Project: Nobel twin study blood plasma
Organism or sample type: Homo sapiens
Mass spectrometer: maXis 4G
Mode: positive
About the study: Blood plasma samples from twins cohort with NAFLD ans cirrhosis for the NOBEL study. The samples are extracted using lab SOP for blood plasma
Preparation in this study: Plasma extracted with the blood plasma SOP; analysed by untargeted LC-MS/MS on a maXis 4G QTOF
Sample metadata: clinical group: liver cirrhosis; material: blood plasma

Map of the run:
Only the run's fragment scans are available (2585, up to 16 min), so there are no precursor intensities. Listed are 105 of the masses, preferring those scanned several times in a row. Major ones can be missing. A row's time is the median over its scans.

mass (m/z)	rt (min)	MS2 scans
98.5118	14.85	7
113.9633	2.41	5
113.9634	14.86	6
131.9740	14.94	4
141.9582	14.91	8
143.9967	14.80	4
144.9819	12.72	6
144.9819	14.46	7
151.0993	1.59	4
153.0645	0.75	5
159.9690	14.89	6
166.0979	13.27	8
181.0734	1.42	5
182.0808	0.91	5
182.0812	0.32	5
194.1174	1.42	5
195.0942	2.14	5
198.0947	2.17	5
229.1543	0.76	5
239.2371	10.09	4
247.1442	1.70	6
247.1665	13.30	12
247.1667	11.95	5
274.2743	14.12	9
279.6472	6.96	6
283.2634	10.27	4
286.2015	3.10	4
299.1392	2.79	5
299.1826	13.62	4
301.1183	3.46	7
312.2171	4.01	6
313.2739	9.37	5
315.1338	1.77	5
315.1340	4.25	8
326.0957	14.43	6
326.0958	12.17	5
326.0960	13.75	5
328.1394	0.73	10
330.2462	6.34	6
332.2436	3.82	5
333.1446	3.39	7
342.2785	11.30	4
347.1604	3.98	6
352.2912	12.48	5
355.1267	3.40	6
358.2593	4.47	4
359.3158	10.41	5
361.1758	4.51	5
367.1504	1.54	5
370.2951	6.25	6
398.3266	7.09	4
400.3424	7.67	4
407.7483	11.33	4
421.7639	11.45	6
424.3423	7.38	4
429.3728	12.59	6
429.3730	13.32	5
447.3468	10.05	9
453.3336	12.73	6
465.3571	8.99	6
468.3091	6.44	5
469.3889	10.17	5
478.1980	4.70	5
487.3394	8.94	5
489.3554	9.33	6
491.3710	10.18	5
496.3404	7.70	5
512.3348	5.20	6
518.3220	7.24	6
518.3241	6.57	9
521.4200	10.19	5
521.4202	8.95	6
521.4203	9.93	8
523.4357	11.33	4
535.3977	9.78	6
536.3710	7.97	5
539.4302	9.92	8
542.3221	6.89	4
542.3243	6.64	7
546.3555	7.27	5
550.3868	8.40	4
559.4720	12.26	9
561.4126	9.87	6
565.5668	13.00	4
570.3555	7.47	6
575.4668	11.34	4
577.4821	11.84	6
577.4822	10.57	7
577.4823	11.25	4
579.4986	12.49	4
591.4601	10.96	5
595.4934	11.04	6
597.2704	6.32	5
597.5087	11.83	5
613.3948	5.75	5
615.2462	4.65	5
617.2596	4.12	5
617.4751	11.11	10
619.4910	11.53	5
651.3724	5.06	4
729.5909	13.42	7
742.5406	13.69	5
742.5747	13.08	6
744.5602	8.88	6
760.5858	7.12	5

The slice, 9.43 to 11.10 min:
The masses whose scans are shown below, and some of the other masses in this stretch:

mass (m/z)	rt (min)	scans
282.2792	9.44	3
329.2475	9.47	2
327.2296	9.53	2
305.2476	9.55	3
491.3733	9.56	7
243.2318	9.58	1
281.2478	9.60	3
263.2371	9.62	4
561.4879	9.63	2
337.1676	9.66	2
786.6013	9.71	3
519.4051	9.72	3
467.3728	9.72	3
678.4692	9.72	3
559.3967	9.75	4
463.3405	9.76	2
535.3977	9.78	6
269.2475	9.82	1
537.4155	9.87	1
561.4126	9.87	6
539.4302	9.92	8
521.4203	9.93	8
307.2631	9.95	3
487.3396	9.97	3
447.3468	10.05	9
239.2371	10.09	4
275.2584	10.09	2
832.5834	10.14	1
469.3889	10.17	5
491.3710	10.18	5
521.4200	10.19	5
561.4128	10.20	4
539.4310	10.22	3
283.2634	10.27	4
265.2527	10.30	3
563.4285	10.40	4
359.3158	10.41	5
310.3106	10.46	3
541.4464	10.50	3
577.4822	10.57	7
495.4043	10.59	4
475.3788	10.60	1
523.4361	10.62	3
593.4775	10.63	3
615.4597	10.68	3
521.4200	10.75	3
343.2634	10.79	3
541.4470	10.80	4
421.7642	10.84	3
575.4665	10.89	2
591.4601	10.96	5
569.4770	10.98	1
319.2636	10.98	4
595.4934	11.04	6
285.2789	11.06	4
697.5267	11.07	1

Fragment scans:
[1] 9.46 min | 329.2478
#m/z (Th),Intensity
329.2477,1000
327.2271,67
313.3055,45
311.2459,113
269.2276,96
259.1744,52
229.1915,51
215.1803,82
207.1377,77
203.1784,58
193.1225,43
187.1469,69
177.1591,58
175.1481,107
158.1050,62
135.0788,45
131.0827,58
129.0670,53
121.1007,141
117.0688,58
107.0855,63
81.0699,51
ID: The ion is C22H33O2+.

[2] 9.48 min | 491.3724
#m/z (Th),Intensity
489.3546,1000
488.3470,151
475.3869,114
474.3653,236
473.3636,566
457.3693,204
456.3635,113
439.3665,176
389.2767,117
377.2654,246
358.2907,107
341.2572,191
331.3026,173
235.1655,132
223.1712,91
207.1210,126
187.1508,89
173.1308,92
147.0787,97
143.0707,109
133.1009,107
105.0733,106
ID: The ion is C30H51O5+. This scan alone may not settle the call.

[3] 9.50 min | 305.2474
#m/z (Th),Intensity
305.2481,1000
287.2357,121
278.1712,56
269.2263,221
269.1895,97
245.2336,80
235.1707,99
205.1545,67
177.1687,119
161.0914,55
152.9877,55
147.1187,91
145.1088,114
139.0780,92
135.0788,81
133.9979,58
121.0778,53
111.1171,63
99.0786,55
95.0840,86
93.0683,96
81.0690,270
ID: The ion is C20H33O2+.

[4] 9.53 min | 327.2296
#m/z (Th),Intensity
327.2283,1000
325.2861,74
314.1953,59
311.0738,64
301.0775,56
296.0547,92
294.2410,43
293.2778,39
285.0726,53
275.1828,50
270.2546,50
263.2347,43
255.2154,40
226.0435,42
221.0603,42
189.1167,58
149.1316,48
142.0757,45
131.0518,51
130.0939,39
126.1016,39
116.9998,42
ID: Best ion formula, uncertain: C20H32NaO2+. This scan alone may not settle the call.

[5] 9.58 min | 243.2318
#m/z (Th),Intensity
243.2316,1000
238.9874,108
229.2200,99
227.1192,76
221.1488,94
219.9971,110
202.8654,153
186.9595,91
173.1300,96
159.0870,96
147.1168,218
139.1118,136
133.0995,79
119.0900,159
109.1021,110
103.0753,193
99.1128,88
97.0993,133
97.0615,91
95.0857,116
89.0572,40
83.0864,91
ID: Likely formula C15H30O2 ([M+H]+, ion C15H31O2+).

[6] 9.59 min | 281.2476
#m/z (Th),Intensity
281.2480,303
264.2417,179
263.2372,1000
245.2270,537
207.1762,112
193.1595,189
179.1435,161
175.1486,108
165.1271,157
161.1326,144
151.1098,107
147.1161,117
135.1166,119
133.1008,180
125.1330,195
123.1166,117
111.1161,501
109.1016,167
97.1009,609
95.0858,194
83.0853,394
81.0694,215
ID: Likely formula C18H32O2 ([M+H]+, ion C18H33O2+). Confidence 0.84. Class: Fatty Acyls.
Fragment ions:
81.0694: C6H9+
83.0853: C6H11+
95.0858: C7H11+
97.1009: C7H13+
109.1016: C8H13+
111.1161: C8H15+
123.1166: C9H15+
125.1330: C9H17+
133.1008: C10H13+
135.1166: C10H15+
147.1161: C11H15+
165.1271: C11H17O+
179.1435: C12H19O+
245.2270: C18H29+
263.2372: C18H31O+
281.2480: C18H33O2+ (precursor)

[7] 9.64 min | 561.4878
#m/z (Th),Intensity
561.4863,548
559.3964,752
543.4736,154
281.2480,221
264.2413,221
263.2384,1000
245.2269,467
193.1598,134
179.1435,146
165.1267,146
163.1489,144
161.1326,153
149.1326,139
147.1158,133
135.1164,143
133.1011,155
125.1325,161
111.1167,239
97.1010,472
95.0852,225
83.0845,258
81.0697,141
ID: Elutes with scan 6, and together they fit one molecule, C18H32O2, as [M+H]+ there and [2M+H]+ here. The ion is then C36H65O4+.
Fragment ions:
81.0697: C6H9+
83.0845: C6H11+
95.0852: C7H11+
97.1010: C7H13+
111.1167: C8H15+
125.1325: C9H17+
133.1011: C10H13+
135.1164: C10H15+
147.1158: C11H15+
149.1326: C11H17+
161.1326: C12H17+
163.1489: C12H19+
165.1267: C11H17O+
179.1435: C12H19O+
245.2269: C18H29+
281.2480: C18H33O2+
561.4863: C36H65O4+ (precursor)

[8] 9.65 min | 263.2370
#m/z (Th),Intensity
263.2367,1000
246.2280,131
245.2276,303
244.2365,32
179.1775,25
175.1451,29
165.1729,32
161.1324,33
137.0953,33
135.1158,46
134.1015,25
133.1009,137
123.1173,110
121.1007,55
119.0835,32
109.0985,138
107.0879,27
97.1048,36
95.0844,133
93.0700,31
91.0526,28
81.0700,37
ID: Appears at about the same time as scan 6, and the two masses fit one molecule, C18H32O2, as [M+H]+ there and [M+H-H2O]+ here. That would make the ion C18H31O+.

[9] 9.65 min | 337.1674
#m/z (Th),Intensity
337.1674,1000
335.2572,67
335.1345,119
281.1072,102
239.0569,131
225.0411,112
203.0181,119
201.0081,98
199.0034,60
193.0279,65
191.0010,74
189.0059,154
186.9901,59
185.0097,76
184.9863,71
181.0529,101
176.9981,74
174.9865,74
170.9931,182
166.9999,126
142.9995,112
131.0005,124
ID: Reads as nickel adduct ion (NiC18H31O2+). This scan alone may not settle the call. Confidence 0.93.

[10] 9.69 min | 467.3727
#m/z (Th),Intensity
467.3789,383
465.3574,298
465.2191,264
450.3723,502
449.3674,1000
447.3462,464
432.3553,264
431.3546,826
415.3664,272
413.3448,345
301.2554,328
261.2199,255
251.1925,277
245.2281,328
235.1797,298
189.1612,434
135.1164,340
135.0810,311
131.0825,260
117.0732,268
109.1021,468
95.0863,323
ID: Best ion formula, uncertain: C28H51O5+.

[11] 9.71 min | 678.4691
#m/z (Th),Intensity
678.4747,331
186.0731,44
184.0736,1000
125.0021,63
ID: Likely formula C35H69NO9P ([M]+, ion C35H69NO9P+). This scan alone may not settle the call. Confidence 0.74.
Fragment ions:
184.0736: C5H15NO4P+
678.4747: C35H69NO9P+ (precursor)

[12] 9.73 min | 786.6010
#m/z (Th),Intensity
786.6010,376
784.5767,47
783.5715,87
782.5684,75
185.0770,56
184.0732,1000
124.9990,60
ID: The ion is C44H85NO8P+. Confidence 1.00. Class: Glycerophospholipids.
Fragment ions:
124.9990: C2H6O4P+
184.0732: C5H15NO4P+
786.6010: C44H85NO8P+ (precursor)

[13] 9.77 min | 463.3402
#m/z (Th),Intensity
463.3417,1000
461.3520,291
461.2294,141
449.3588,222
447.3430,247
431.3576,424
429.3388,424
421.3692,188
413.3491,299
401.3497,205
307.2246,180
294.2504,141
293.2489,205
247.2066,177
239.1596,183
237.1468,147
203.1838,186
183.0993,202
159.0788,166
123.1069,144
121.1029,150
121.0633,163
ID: Best ion formula, uncertain: C28H47O5+. This scan alone may not settle the call. Much of the strong signal is not assigned to this ion.

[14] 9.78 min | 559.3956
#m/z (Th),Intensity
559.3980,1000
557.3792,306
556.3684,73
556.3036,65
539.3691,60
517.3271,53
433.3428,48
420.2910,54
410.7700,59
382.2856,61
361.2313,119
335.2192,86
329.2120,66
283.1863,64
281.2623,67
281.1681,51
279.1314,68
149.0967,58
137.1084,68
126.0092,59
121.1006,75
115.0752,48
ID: Best ion formula, uncertain: C32H56NaO6+. This scan alone may not settle the call.

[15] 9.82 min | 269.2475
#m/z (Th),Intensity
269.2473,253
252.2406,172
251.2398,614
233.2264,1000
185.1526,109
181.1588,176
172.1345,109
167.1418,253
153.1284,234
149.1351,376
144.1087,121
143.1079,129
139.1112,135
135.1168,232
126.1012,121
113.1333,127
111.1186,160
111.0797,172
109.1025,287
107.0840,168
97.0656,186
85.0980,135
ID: The ion is C17H33O2+.

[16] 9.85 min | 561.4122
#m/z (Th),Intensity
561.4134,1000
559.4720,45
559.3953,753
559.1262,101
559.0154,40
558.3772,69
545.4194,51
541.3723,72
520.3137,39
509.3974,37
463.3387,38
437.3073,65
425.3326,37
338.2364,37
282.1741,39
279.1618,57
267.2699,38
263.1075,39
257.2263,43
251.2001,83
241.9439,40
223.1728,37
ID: Best ion formula, uncertain: C32H58NaO6+. This ion alone may not settle the call.

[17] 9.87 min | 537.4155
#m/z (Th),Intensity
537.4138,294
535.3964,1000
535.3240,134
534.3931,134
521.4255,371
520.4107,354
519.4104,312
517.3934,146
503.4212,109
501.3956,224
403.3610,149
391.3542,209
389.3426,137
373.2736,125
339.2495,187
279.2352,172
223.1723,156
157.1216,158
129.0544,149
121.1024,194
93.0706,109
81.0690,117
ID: Best ion formula, uncertain: C32H57O6+.

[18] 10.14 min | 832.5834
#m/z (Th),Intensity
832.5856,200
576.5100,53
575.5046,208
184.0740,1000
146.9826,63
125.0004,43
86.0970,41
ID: The ion is C46H84NNaO8P+. Confidence 0.96. Class: Glycerophospholipids. This ion alone may not settle the call.
Fragment ions:
86.0970: C5H12N+
146.9826: C2H5NaO4P+
832.5856: C46H84NNaO8P+ (precursor)

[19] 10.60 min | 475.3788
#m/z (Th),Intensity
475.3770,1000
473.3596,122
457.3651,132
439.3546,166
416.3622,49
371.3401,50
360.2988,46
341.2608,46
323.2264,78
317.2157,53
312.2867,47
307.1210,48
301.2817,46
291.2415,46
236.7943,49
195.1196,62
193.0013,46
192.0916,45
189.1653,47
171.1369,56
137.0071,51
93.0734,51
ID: The ion is C30H51O4+.

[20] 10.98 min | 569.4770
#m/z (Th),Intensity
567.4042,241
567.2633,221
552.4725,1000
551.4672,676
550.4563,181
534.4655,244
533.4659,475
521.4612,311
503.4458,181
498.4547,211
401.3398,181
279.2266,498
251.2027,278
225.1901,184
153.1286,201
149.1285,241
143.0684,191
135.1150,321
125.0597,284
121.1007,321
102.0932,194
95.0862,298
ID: Best ion formula, uncertain: C34H65O6+.

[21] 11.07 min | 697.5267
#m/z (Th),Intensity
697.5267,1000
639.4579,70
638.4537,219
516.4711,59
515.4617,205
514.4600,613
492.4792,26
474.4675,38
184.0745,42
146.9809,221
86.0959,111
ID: [M+Na]+ of SM 32:1;O2, C37H75N2O6P. Confidence 0.96.
Fragment ions:
86.0959: C5H12N+
474.4675: C32H60NO+
697.5267: C37H75N2NaO6P+ (precursor)

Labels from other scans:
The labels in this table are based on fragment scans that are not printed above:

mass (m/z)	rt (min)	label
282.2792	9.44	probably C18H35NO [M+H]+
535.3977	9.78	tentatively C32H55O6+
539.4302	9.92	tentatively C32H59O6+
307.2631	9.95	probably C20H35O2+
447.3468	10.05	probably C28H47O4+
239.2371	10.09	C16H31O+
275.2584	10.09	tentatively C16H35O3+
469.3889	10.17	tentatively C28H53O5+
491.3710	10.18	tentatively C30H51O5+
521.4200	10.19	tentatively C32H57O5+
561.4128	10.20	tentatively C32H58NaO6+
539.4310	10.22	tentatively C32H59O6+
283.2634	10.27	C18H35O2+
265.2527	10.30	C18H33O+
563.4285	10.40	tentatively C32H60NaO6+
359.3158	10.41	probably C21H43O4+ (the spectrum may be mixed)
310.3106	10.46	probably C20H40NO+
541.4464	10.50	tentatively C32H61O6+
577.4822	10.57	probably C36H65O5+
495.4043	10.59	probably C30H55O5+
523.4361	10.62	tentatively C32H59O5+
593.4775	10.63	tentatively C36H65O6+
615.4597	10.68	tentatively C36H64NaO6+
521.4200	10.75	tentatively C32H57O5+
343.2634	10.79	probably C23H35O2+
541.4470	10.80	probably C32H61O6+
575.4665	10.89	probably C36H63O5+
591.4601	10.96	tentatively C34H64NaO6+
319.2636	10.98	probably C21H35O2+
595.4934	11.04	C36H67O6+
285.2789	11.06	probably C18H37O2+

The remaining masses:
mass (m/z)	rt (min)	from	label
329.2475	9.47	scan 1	probably C22H33O2+
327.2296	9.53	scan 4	tentatively C20H32NaO2+
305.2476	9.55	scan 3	probably C20H33O2+
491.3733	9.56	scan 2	probably C30H51O5+
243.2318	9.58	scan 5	probably C15H30O2 [M+H]+
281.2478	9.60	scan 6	probably C18H32O2 [M+H]+
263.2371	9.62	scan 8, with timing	probably [M+H-H2O]+ of the molecule that gives 281.2478 (C18H32O2)
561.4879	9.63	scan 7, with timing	probably [2M+H]+ of the molecule that gives 281.2478 (C18H32O2)
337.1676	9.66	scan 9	probably a nickel adduct ion
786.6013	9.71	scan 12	C44H85NO8P+
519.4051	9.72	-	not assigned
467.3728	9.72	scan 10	tentatively C28H51O5+
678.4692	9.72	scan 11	probably C35H69NO9P [M]+
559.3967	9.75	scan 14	tentatively C32H56NaO6+
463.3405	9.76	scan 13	tentatively C28H47O5+ (the spectrum may be mixed)
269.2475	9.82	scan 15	probably C17H33O2+
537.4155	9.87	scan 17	tentatively C32H57O6+
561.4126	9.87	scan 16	tentatively C32H58NaO6+
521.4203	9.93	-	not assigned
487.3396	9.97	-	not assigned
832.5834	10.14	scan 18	probably C46H84NNaO8P+
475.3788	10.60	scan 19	probably C30H51O4+
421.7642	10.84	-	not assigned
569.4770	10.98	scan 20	tentatively C34H65O6+
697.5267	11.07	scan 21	SM 32:1;O2, C37H75N2O6P [M+Na]+

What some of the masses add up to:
- At 9.60 min, 3 masses probably come from one molecule, C18H32O2: 281.2478 [M+H]+, 263.2371 [M+H-H2O]+ and 561.4879 [2M+H]+.